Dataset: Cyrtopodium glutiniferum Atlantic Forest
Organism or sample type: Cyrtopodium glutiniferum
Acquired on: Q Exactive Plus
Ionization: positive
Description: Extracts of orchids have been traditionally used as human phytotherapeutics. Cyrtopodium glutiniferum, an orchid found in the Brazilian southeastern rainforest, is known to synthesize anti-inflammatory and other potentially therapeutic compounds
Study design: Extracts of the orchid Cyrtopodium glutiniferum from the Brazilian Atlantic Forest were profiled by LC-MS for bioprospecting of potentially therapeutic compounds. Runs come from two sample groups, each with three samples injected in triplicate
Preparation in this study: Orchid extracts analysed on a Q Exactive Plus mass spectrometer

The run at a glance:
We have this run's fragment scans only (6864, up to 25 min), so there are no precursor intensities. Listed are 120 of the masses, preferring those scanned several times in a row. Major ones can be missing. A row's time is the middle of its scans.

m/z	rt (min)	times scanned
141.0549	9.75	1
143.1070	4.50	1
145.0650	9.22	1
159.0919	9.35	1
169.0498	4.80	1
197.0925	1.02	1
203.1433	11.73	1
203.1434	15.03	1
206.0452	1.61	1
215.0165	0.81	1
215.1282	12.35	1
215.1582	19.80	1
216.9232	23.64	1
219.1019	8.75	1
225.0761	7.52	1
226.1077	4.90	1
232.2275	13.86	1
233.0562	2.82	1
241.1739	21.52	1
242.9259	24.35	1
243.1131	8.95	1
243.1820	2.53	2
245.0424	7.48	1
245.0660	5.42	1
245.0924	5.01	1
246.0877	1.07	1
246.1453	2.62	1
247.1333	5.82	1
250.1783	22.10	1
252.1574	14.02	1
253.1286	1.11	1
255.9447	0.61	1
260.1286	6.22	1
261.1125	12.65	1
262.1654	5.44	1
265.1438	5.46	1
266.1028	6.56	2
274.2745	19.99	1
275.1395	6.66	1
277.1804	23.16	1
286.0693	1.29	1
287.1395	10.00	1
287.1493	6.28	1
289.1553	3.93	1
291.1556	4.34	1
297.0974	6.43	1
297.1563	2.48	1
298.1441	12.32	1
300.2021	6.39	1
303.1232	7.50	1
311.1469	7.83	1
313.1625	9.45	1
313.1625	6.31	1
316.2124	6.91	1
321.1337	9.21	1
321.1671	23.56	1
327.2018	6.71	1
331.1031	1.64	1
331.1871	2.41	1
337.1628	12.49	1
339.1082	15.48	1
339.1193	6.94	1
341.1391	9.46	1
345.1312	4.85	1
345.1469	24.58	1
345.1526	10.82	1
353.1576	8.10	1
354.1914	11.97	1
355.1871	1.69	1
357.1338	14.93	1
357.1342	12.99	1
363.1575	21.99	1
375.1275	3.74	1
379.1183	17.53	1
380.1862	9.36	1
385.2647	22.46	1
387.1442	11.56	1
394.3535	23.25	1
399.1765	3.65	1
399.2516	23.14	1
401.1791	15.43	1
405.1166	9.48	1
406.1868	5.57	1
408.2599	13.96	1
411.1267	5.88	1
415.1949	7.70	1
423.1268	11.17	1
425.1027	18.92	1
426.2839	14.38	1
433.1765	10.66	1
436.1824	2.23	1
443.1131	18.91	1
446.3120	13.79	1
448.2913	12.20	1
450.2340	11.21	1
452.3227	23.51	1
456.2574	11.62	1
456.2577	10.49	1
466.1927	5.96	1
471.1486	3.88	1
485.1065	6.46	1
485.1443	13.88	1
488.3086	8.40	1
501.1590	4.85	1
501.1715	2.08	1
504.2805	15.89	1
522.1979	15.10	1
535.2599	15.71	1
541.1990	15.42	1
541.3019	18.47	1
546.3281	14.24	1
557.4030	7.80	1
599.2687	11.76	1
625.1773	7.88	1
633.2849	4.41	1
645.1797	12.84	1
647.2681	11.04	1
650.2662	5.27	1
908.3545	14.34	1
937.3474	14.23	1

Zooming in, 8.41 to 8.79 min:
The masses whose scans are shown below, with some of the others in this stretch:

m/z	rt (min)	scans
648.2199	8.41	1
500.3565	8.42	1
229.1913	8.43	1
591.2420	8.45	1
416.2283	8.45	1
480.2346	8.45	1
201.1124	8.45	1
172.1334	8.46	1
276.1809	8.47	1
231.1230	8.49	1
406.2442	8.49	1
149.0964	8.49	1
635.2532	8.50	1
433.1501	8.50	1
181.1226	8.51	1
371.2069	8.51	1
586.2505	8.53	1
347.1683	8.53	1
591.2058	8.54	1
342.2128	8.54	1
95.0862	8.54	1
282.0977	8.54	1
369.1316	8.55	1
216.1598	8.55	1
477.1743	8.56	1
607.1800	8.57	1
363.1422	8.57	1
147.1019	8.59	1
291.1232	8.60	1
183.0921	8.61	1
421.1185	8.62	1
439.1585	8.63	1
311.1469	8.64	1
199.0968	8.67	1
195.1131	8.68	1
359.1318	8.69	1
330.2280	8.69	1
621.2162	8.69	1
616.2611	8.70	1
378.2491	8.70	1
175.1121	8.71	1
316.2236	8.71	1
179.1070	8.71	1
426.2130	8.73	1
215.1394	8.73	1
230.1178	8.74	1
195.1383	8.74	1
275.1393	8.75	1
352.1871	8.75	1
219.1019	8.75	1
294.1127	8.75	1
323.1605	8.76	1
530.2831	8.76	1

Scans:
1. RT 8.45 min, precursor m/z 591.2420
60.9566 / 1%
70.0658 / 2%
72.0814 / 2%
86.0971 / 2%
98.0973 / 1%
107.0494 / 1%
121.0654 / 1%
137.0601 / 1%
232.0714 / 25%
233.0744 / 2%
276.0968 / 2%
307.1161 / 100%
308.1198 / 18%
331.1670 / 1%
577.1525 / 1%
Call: Ion C28H40NaO12+, likely [2M+Na]+ of C14H20O6; structure open. This ion alone may not settle the call. Estimated probability 0.88.
Peaks:
232.0714 C11H13NaO4+•
307.1161 C14H20NaO6+

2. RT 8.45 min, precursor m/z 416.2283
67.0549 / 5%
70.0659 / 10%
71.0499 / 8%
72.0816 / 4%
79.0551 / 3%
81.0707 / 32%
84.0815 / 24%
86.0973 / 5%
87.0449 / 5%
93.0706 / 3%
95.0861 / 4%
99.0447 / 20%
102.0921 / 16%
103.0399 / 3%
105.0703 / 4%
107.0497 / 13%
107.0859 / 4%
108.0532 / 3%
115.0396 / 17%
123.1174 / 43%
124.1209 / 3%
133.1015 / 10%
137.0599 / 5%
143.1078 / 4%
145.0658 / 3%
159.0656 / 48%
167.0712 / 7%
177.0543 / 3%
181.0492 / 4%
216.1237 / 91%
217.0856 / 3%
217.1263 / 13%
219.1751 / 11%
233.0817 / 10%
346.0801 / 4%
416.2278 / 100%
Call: Ion C20H34NO8+, likely [M+H]+ of C20H33NO8; structure open. Estimated probability 0.92.
Peaks:
67.0549 C5H7+
70.0659 C4H8N+
71.0499 C4H7O+
72.0816 C4H10N+
81.0707 C6H9+
84.0815 C5H10N+
86.0973 C5H12N+
87.0449 C4H7O2+
95.0861 C7H11+
99.0447 C5H7O2+
102.0921 C5H12NO+
105.0703 C8H9+
107.0497 C7H7O+
107.0859 C8H11+
115.0396 C5H7O3+
123.1174 C9H15+
133.1015 C10H13+
137.0599 C8H9O2+
159.0656 C7H11O4+
167.0712 C9H11O3+
216.1237 C10H18NO4+
219.1751 C15H23O+
416.2278 C20H34NO8+ (precursor)
Structure candidates for C20H33NO8 [M+H]+, most likely first:
0.18 COC(=O)CCC(=O)OCCN1C(C)(C)CC(OC(=O)CCC(=O)O)CC1(C)C (in silico)
0.82 none of these

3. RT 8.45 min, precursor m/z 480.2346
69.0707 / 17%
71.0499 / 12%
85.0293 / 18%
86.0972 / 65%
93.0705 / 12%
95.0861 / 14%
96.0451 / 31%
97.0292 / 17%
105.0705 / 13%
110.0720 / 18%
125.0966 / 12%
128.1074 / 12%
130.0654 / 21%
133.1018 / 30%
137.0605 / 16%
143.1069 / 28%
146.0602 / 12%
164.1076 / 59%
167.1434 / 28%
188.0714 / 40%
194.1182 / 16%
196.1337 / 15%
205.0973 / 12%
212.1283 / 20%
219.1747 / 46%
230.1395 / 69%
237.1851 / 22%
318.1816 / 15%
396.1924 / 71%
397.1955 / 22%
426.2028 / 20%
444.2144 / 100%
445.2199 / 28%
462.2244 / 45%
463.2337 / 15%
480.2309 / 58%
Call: Mass differences fit H2O to 462.2244, 2 H2O to 444.2144, C6H10O5 to 318.1816. Ranked ion formulas (unconfirmed): C23H34N3O8+, score 0.57. The first would be C23H33N3O8 as [M+H]+. Assuming C23H34N3O8+: fragment formulas: 444.2144 C23H30N3O6+, 230.1395 C11H20NO4+, 219.1747 C15H23O+, 212.1283 C11H18NO3+, 205.0973 C11H13N2O2+, 196.1337 C11H18NO2+, 194.1182 C11H16NO2+, 188.0714 C11H10NO2+, 167.1434 C11H19O+, 164.1076 C10H14NO+, 146.0602 C9H8NO+, 143.1069 C8H15O2+, 137.0605 C8H9O2+, 133.1018 C10H13+, 130.0654 C9H8N+, 128.1074 C7H14NO+, 125.0966 C8H13O+, 110.0720 C5H8N3+, 105.0705 C8H9+, 97.0292 C5H5O2+, 96.0451 C5H6NO+, 95.0861 C7H11+, 93.0705 C7H9+, 86.0972 C5H12N+, 85.0293 C4H5O2+, 71.0499 C4H7O+, 69.0707 C5H9+. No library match.

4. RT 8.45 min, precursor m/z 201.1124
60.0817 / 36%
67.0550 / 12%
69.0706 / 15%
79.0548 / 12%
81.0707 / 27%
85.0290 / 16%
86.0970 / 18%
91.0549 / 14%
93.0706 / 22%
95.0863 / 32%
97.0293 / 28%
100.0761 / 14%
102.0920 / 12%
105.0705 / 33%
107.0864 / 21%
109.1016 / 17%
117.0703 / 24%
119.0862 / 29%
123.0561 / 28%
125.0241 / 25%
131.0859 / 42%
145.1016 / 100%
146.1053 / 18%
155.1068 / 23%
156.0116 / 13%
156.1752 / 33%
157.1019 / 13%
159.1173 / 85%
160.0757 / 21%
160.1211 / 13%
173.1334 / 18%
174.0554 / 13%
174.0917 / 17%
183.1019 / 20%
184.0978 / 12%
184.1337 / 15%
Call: Mass differences fit H2O to 183.1019, CH2O2 to 155.1068, C5H8O4 to 69.0706. Fragments with one fitting formula: 109.1016 C8H13+, 107.0864 C8H11+, 97.0293 C5H5O2+, 95.0863 C7H11+, 93.0706 C7H9+, 85.0290 C4H5O2+, 81.0707 C6H9+, 79.0548 C6H7+, 69.0706 C5H9+, 67.0550 C5H7+. Commonly read as 85.0290 (the acylcarnitine marker), though other structures fit. Formula: undetermined. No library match.

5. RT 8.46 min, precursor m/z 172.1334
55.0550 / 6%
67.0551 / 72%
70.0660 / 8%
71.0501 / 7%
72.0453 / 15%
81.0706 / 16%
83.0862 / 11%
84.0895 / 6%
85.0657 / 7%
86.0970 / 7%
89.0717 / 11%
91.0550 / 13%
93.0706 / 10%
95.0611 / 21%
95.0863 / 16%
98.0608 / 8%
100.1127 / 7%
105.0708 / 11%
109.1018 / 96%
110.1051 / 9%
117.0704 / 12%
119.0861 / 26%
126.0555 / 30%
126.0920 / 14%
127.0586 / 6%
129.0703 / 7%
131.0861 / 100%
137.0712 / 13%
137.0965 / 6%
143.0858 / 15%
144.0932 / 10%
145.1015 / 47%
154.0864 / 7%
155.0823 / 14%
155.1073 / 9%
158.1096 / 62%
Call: Ion formula C9H18NO2+; adduct and structure open.

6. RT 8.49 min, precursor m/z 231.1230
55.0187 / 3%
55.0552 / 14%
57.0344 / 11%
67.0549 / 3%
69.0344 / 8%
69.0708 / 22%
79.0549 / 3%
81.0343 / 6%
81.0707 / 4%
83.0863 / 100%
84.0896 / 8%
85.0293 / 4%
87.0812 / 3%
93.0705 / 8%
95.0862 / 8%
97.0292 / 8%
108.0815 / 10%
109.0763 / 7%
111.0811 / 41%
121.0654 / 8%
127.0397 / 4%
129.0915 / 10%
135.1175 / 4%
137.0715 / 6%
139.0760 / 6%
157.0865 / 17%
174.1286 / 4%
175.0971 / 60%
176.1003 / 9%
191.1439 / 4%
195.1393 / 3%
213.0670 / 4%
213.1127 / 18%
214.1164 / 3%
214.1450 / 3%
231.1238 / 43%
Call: Ion C11H19O5+, likely [M+H]+ of C11H18O5; structure open. Estimated probability 0.83.
Peaks:
55.0552 C4H7+
57.0344 C3H5O+
69.0344 C4H5O+
69.0708 C5H9+
81.0343 C5H5O+
83.0863 C6H11+
93.0705 C7H9+
95.0862 C7H11+
97.0292 C5H5O2+
111.0811 C7H11O+
121.0654 C8H9O+
129.0915 C7H13O2+
139.0760 C8H11O2+ (C3H8O3 lost)
157.0865 C8H13O3+ (C3H6O2 lost)
175.0971 C8H15O4+ (C3H4O lost)
213.1127 C11H17O4+ (H2O lost)
231.1238 C11H19O5+ (precursor)
Structure candidates for C11H18O5 [M+H]+, most likely first:
0.29 8-(oxiran-2-ylmethoxy)-8-oxooctanoic acid, O=C(O)CCCCCCC(=O)OCC1CO1
0.71 none of these

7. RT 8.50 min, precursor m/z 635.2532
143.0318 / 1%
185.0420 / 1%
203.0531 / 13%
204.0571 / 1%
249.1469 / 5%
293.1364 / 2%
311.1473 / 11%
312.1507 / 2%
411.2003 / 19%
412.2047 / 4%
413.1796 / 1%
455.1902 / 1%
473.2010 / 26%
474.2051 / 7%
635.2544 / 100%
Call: Ion C26H44NaO16+, likely [M+Na]+ of C26H44O16; structure open. Estimated probability 0.95.
Peaks:
203.0531 C6H12NaO6+
249.1469 C13H22NaO3+
311.1473 C14H24NaO6+
411.2003 C19H32NaO8+
455.1902 C20H32NaO10+
473.2010 C20H34NaO11+
635.2544 C26H44NaO16+ (precursor)
Structure candidates for C26H44O16 [M+Na]+, most likely first:
0.19 CC(CC=CCC(C)C(CC(=O)O)OC1OC(CO)C(O)C(O)C1O)C(CC(=O)O)OC1OC(CO)C(O)C(O)C1O
0.81 none of these

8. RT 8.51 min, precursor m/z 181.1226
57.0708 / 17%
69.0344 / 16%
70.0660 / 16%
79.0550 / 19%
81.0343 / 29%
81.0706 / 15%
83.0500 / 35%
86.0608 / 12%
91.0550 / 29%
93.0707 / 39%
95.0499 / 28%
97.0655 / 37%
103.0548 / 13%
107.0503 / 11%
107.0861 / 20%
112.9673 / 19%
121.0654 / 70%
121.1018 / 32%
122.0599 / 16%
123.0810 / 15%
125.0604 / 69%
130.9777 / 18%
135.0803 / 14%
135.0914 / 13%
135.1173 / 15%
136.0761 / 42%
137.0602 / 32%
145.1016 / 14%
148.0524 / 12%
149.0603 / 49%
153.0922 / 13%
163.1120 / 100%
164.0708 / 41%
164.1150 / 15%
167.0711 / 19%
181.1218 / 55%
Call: Mass differences fit H2O to 163.1120, CH2O2 to 135.1173, C4H8 to 125.0604, C2H4O2 to 121.1018. Fragments with one fitting formula: 153.0922 C9H13O2+, 136.0761 C8H10NO+, 135.1173 C10H15+, 125.0604 C7H9O2+, 123.0810 C8H11O+, 121.1018 C9H13+, 121.0654 C8H9O+, 107.0861 C8H11+, 97.0655 C6H9O+, 95.0499 C6H7O+, 93.0707 C7H9+, 91.0550 C7H7+, 83.0500 C5H7O+, 81.0706 C6H9+, 81.0343 C5H5O+, 79.0550 C6H7+. Commonly read as 136.0761 (tyrosine immonium), 91.0550 (benzyl or tropylium), though other structures fit. Formula: undetermined. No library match.

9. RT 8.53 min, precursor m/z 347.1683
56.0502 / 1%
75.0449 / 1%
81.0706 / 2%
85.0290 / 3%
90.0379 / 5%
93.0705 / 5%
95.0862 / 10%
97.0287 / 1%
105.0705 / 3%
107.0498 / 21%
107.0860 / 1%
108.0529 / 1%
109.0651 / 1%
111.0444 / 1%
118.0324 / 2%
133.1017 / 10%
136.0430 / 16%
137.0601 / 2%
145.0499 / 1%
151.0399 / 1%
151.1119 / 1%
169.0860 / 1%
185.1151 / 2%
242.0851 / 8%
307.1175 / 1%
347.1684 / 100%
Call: Ion C14H28NaO8+, likely [M+Na]+ of C14H28O8; structure open. This ion alone may not settle the call. Estimated probability 0.92.
Peaks:
81.0706 C6H9+
85.0290 C4H5O2+
93.0705 C7H9+
95.0862 C7H11+
105.0705 C8H9+
107.0498 C7H7O+
133.1017 C10H13+
137.0601 C8H9O2+
151.1119 C10H15O+
185.1151 C8H18NaO3+
347.1684 C14H28NaO8+ (precursor)

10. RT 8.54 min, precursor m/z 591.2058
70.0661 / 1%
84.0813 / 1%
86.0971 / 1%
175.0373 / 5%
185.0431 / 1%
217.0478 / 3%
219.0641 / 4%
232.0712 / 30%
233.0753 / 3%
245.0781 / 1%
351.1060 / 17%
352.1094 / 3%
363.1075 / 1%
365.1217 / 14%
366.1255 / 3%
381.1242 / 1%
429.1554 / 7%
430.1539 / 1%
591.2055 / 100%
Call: Tentatively Citrusin B, COc1cc(C(O)C(CO)Oc2c(OC)cc(C=CCO)cc2OC)ccc1OC1OC(CO)C(O)C(O)C1O or a related isomer (C27H36O13, [M+Na]+). Estimated probability 0.59. Class: Lignan glycosides.
Peaks:
175.0373 C8H8NaO3+
217.0478 C10H10NaO4+
219.0641 C10H12NaO4+
232.0712 C11H13NaO4+•
351.1060 C15H20NaO8+
365.1217 C16H22NaO8+
429.1554 C21H26NaO8+
591.2055 C27H36NaO13+ (precursor)

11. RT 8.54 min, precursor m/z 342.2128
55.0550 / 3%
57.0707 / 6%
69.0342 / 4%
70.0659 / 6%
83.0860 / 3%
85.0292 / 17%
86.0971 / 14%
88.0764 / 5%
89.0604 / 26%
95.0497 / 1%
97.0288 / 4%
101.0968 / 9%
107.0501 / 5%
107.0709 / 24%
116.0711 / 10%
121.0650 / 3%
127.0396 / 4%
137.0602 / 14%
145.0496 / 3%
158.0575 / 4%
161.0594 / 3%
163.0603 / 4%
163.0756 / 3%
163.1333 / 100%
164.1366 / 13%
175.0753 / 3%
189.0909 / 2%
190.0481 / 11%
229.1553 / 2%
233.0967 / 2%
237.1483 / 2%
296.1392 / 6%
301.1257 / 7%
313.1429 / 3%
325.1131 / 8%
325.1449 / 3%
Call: Comes out with scan 9, and the two masses fit one molecule, C14H28O8, as [M+Na]+ there and [M+NH4]+ here. [M+NH4]+ of C14H28O8; probably CCCCOCCOCCOC1OC(CO)C(O)C(O)C1O or a near isomer. Estimated probability 0.73.
Peaks:
57.0707 C4H9+
69.0342 C4H5O+
85.0292 C4H5O2+
89.0604 C4H9O2+
101.0968 C6H13O+
107.0501 C7H7O+
107.0709 C4H11O3+
127.0396 C6H7O3+
137.0602 C8H9O2+
163.1333 C8H19O3+

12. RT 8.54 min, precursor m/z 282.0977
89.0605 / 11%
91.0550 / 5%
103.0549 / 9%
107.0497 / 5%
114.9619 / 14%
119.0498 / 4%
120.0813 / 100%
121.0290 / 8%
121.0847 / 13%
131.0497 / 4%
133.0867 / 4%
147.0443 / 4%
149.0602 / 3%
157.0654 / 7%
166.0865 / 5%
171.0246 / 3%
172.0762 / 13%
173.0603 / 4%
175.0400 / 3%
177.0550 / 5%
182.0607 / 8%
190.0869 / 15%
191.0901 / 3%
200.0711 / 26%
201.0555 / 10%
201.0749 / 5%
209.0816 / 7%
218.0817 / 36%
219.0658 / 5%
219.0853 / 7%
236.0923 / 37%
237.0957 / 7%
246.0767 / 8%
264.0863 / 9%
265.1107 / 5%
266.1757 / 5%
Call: Ion C13H16NO6+, likely [M+H]+ of C13H15NO6; structure open. Estimated probability 0.95. Class: Carboxylic acids and derivatives.
Peaks:
89.0605 C4H9O2+
91.0550 C7H7+
103.0549 C8H7+
107.0497 C7H7O+
119.0498 C8H7O+
120.0813 C8H10N+
121.0290 C7H5O2+
147.0443 C9H7O2+
157.0654 C11H9O+
166.0865 C9H12NO2+
172.0762 C11H10NO+
173.0603 C11H9O2+
177.0550 C10H9O3+
182.0607 C12H8NO+
190.0869 C11H12NO2+ (C2H4O4 lost)
200.0711 C12H10NO2+
201.0555 C12H9O3+
209.0816 C11H13O4+ (C2H3NO2 lost)
218.0817 C12H12NO3+ (CH2O2 + H2O lost)
219.0658 C12H11O4+ (CH5NO2 lost)
236.0923 C12H14NO4+ (CH2O2 lost)
246.0767 C13H12NO4+ (2 H2O lost)
Structure candidates for C13H15NO6 [M+H]+, most likely first:
0.15 O=C(O)CC(O)C(=O)NC(Cc1ccccc1)C(=O)O (in silico)
0.07 O=C(CC(O)C(=O)O)NC(Cc1ccccc1)C(=O)O (in silico)
0.78 none of these

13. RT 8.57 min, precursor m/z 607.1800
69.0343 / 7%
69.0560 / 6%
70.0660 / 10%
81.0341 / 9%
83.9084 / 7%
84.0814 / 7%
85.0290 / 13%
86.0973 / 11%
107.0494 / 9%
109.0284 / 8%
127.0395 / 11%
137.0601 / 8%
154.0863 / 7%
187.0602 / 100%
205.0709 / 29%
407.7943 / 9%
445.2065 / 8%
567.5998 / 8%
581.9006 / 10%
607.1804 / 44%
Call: Elutes with scan 10, and together they fit one molecule, C27H36O13, as [M+Na]+ there and [M+K]+ here. From this scan alone: Formula C25H26F3N8O5P ([M+H]+), rings plus double bonds: 16. No structure assigned.
Peaks:
69.0343 C4H5O+
70.0660 C4H8N+
84.0814 C5H10N+
85.0290 C4H5O2+
86.0973 C5H12N+
109.0284 C6H5O2+
607.1804 C25H27F3N8O5P+ (precursor)

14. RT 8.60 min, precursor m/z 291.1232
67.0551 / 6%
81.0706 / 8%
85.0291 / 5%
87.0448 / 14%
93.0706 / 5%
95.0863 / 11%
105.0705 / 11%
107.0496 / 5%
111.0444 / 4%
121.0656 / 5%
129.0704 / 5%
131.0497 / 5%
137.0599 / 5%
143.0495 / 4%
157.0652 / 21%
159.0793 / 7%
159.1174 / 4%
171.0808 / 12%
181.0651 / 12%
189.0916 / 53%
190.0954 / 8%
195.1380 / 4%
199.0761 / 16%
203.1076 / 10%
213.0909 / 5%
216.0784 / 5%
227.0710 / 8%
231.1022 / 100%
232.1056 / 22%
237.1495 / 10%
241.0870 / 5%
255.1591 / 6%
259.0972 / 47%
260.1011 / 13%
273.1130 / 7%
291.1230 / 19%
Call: Ion C16H19O5+, likely [M+H]+ of C16H18O5; structure open. Estimated probability 0.87.
Peaks:
67.0551 C5H7+
81.0706 C6H9+
85.0291 C4H5O2+
87.0448 C4H7O2+
93.0706 C7H9+
95.0863 C7H11+
105.0705 C8H9+
107.0496 C7H7O+
111.0444 C6H7O2+
121.0656 C8H9O+
129.0704 C10H9+
131.0497 C9H7O+
137.0599 C8H9O2+
143.0495 C10H7O+
157.0652 C11H9O+
159.1174 C12H15+
171.0808 C12H11O+
181.0651 C13H9O+
189.0916 C12H13O2+
199.0761 C13H11O2+ (C3H8O3 lost)
203.1076 C13H15O2+ (C3H4O3 lost)
227.0710 C14H11O3+
231.1022 C14H15O3+ (C2H4O2 lost)
241.0870 C15H13O3+
259.0972 C15H15O4+ (CH4O lost)
273.1130 C16H17O4+ (H2O lost)
291.1230 C16H19O5+ (precursor)

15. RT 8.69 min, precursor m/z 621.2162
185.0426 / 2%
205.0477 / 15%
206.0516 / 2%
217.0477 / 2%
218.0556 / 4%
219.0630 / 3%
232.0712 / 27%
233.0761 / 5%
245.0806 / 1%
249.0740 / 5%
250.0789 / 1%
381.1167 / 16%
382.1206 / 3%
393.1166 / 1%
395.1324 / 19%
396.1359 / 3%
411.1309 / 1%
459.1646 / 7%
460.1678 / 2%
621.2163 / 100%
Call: Ion C28H38NaO14+, likely [M+Na]+ of C28H38O14; structure open. Estimated probability 0.96. Class: Lignan glycosides.
Peaks:
185.0426 C6H10NaO5+
205.0477 C9H10NaO4+
217.0477 C10H10NaO4+
218.0556 C10H11NaO4+•
219.0630 C10H12NaO4+
232.0712 C11H13NaO4+•
245.0806 C12H14NaO4+
249.0740 C11H14NaO5+
381.1167 C16H22NaO9+
395.1324 C17H24NaO9+
411.1309 C19H23O10+
459.1646 C22H28NaO9+
621.2163 C28H38NaO14+ (precursor)
Structure candidates for C28H38O14 [M+Na]+, most likely first:
0.44 COc1cc(C=CCO)cc(OC)c1OC(CO)C(O)c1cc(OC)c(OC2OC(CO)C(O)C(O)C2O)c(OC)c1
0.04 COc1cc(C(O)C(COC2OC(CO)C(O)C(O)C2O)Oc2c(OC)cc(CC=CO)cc2OC)cc(OC)c1O
0.04 COc1cc(OC(CO)C(O)c2cc(OC)c(OC3OC(CO)C(O)C(O)C3O)c(OC)c2)c(OC)cc1C=CCO
0.48 none of these

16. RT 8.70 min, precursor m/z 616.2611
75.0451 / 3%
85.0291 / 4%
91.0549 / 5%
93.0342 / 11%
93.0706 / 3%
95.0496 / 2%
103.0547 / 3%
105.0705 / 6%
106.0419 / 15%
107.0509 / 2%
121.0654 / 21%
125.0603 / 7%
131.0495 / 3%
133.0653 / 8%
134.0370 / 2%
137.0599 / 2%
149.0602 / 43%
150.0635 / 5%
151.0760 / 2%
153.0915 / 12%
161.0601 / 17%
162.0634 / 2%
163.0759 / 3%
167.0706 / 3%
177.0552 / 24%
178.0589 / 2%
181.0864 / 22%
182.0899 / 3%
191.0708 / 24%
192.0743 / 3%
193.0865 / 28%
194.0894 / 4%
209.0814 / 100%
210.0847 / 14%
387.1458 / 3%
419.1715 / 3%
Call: Comes out with scan 15, and together they fit one molecule, C28H38O14, as [M+Na]+ there and [M+NH4]+ here. Tentatively COc1cc(C=CCO)cc(OC)c1OC(CO)C(O)c1cc(OC)c(OC2OC(CO)C(O)C(O)C2O)c(OC)c1 or a related isomer (C28H38O14, [M+NH4]+). Estimated probability 0.52. Class: Lignan glycosides.
Peaks:
85.0291 C4H5O2+
91.0549 C7H7+
93.0342 C6H5O+
105.0705 C8H9+
106.0419 C7H6O+•
121.0654 C8H9O+
125.0603 C7H9O2+
133.0653 C9H9O+
149.0602 C9H9O2+
153.0915 C9H13O2+
161.0601 C10H9O2+
177.0552 C10H9O3+
181.0864 C10H13O3+
191.0708 C11H11O3+
193.0865 C11H13O3+
209.0814 C11H13O4+
Structure candidates for C28H38O14 [M+NH4]+, most likely first:
0.11 COc1cc(C=CCO)cc(OC)c1OC(CO)C(O)c1cc(OC)c(OC2OC(CO)C(O)C(O)C2O)c(OC)c1
0.09 COc1cc(C(O)C(COC2OC(CO)C(O)C(O)C2O)Oc2c(OC)cc(C=CCO)cc2OC)cc(OC)c1O
0.04 COc1cc(C(O)C(CO)Oc2c(OC)cc(C=CCOC3OC(CO)C(O)C(O)C3O)cc2OC)cc(OC)c1O
0.03 COc1cc(C(O)C(COC2C(O)OC(CO)C(O)C2O)Oc2c(OC)cc(C=CCO)cc2OC)cc(OC)c1O
0.73 none of these

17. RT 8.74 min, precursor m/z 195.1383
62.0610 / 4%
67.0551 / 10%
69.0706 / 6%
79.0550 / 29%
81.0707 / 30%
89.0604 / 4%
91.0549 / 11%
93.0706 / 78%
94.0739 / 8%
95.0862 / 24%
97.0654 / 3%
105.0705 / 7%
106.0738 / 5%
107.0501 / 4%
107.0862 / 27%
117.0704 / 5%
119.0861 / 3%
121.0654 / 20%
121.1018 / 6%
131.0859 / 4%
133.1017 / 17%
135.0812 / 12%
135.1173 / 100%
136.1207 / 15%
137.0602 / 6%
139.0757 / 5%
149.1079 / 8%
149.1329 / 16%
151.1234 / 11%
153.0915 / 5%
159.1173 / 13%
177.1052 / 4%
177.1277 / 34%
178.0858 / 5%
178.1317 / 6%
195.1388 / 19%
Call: Ion formula C12H19O2+; adduct and structure open. Estimated probability 1.00.
Peaks:
67.0551 C5H7+
69.0706 C5H9+
79.0550 C6H7+
81.0707 C6H9+
91.0549 C7H7+
93.0706 C7H9+
95.0862 C7H11+
105.0705 C8H9+ (C4H10O2 lost)
107.0862 C8H11+ (C4H8O2 lost)
117.0704 C9H9+
121.0654 C8H9O+ (C4H10O lost)
121.1018 C9H13+ (C3H6O2 lost)
131.0859 C10H11+
133.1017 C10H13+ (C2H6O2 lost)
135.0812 C9H11O+ (C3H8O lost)
135.1173 C10H15+ (C2H4O2 lost)
137.0602 C8H9O2+ (C4H10 lost)
139.0757 C8H11O2+ (C4H8 lost)
149.1329 C11H17+ (CH2O2 lost)
153.0915 C9H13O2+ (C3H6 lost)
159.1173 C12H15+ (2 H2O lost)
177.1277 C12H17O+ (H2O lost)
195.1388 C12H19O2+ (precursor)

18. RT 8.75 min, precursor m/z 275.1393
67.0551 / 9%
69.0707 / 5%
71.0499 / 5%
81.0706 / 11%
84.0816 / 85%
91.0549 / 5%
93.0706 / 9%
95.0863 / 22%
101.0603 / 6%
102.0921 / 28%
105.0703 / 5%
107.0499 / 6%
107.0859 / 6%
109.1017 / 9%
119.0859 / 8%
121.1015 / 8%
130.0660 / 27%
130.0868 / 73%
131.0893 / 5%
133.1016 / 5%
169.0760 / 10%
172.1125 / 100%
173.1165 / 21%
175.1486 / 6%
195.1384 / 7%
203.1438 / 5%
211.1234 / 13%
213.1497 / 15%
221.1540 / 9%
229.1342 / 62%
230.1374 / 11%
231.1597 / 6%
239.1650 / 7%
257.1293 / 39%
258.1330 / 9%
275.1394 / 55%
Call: Ion C15H19N2O3+, likely [M+H]+ of C15H18N2O3; structure open. Estimated probability 0.99.
Peaks:
67.0551 C5H7+
69.0707 C5H9+
71.0499 C4H7O+
81.0706 C6H9+
84.0816 C5H10N+
91.0549 C7H7+
93.0706 C7H9+
95.0863 C7H11+
101.0603 C5H9O2+
102.0921 C5H12NO+
105.0703 C8H9+
107.0499 C7H7O+
107.0859 C8H11+
109.1017 C8H13+
119.0859 C9H11+
121.1015 C9H13+
130.0660 C9H8N+
130.0868 C6H12NO2+
133.1016 C10H13+
169.0760 C11H9N2+
172.1125 C12H14N+
175.1486 C13H19+ (C2N2O3 lost)
203.1438 C14H19O+ (CN2O2 lost)
211.1234 C14H15N2+ (CH2O2 + H2O lost)
229.1342 C14H17N2O+ (CH2O2 lost)
257.1293 C15H17N2O2+ (H2O lost)
275.1394 C15H19N2O3+ (precursor)

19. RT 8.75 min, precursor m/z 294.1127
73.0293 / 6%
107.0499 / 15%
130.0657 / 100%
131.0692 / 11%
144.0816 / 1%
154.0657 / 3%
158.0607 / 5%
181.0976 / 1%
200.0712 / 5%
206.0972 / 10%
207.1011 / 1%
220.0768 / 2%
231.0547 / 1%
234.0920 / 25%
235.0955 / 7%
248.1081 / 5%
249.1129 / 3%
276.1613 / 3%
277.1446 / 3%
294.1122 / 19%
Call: Ion C18H16NO3+, likely [M+H]+ of C18H15NO3; structure open. Estimated probability 0.91.
Peaks:
73.0293 C3H5O2+
107.0499 C7H7O+
130.0657 C9H8N+
158.0607 C10H8NO+
200.0712 C12H10NO2+ (C6H6O lost)
206.0972 C15H12N+ (C3H4O3 lost)
234.0920 C16H12NO+ (C2H4O2 lost)
248.1081 C17H14NO+ (CH2O2 lost)
294.1122 C18H16NO3+ (precursor)

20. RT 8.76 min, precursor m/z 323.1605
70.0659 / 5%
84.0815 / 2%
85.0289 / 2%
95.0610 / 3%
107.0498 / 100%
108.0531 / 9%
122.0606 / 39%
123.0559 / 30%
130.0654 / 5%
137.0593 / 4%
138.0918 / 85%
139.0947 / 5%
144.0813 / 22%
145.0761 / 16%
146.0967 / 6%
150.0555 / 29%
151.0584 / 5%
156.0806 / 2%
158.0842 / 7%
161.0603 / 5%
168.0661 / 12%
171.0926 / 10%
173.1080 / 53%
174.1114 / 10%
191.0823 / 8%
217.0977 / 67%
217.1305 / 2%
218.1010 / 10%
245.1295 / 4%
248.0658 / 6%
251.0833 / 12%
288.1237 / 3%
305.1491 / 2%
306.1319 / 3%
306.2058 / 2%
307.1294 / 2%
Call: Ion formula probably C16H23N2O5+. This ion alone may not settle the call. Estimated probability 0.61.
Peaks:
70.0659 C4H8N+
107.0498 C7H7O+
122.0606 C7H8NO+
123.0559 C6H7N2O+
130.0654 C9H8N+
138.0918 C8H12NO+
144.0813 C10H10N+
145.0761 C9H9N2+
146.0967 C10H12N+
150.0555 C8H8NO2+
161.0603 C10H9O2+
168.0661 C8H10NO3+
171.0926 C11H11N2+
173.1080 C11H13N2+
191.0823 C10H11N2O2+
217.0977 C12H13N2O2+
245.1295 C14H17N2O2+ (C2H6O3 lost)

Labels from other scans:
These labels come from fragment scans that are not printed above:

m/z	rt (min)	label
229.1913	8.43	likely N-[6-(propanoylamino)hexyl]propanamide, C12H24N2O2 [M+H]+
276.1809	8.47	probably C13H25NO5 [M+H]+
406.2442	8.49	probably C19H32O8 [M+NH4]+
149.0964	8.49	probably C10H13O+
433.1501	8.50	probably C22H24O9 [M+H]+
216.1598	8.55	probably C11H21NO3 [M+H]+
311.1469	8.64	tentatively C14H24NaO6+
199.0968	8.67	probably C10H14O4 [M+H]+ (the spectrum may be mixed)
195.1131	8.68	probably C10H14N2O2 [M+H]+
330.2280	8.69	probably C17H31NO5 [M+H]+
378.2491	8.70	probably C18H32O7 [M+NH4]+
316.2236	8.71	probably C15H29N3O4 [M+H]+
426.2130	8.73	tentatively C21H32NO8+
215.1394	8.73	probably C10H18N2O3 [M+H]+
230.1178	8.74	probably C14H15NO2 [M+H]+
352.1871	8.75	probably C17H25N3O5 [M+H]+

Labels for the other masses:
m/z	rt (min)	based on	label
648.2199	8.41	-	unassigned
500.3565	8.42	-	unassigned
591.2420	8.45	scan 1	probably C14H20O6 [2M+Na]+
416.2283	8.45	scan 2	probably C20H33NO8 [M+H]+
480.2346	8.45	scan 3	unassigned
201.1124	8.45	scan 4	unassigned
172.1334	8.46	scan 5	probably C9H18NO2+
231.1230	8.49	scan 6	probably C11H18O5 [M+H]+
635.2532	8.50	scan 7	probably C26H44O16 [M+Na]+
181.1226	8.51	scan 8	unassigned
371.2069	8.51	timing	probably [M+H-H2O]+ of the molecule that gives 406.2442 (C19H32O8)
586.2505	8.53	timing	probably [M+NH4]+ of the molecule that gives 591.2058 (tentatively Citrusin B or an isomer)
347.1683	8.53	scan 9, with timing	probably [M+Na]+ of the molecule that gives 342.2128 (likely CCCCOCCOCCOC1OC(CO)C(O)C(O)C1O or an isomer), usually a lab contaminant
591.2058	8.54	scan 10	tentatively Citrusin B or an isomer, C27H36O13 [M+Na]+
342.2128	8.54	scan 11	likely CCCCOCCOCCOC1OC(CO)C(O)C(O)C1O or an isomer, C14H28O8 [M+NH4]+, usually a lab contaminant
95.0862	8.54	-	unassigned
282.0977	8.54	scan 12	probably C13H15NO6 [M+H]+
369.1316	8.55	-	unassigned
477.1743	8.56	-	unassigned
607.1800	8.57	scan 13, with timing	probably C25H26F3N8O5P [M+H]+, though it may just be [M+K]+ of the molecule that gives 591.2058 (tentatively Citrusin B or an isomer)
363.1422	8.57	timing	probably [M+K]+ of the molecule that gives 342.2128 (likely CCCCOCCOCCOC1OC(CO)C(O)C(O)C1O or an isomer), usually a lab contaminant
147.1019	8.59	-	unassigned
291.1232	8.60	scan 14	probably C16H18O5 [M+H]+
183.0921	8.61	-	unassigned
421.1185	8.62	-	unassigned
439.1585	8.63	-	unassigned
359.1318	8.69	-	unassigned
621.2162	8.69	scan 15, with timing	probably [M+Na]+ of the molecule that gives 616.2611 (C28H38O14)
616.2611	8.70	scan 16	tentatively COc1cc(C=CCO)cc(OC)c1OC(CO)C(O)c1cc(OC)c(OC2OC(CO)C(O)C(O)C2O)c(OC)c1 or an isomer, C28H38O14 [M+NH4]+
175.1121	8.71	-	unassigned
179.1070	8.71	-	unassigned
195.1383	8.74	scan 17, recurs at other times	C12H19O2+ (perhaps background, or a peak's tail)
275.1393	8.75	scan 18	probably C15H18N2O3 [M+H]+
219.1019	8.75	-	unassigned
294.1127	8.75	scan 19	probably C18H15NO3 [M+H]+
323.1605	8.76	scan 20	tentatively C16H23N2O5+
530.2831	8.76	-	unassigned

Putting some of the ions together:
- At 8.49 min, 2 masses probably come from one molecule, C19H32O8: 406.2442 [M+NH4]+ and 371.2069 [M+H-H2O]+.
- At 8.54 min, 2 masses probably come from one molecule, tentatively Citrusin B or an isomer (C27H36O13): 591.2058 [M+Na]+ and 586.2505 [M+NH4]+.
- At 8.54 min, 3 masses probably come from one molecule, likely CCCCOCCOCCOC1OC(CO)C(O)C(O)C1O or an isomer (C14H28O8), usually a lab contaminant: 342.2128 [M+NH4]+, 347.1683 [M+Na]+ and 363.1422 [M+K]+.
- At 8.70 min, 2 masses probably come from one molecule, tentatively COc1cc(C=CCO)cc(OC)c1OC(CO)C(O)c1cc(OC)c(OC2OC(CO)C(O)C(O)C2O)c(OC)c1 or an isomer (C28H38O14): 616.2611 [M+NH4]+ and 621.2162 [M+Na]+.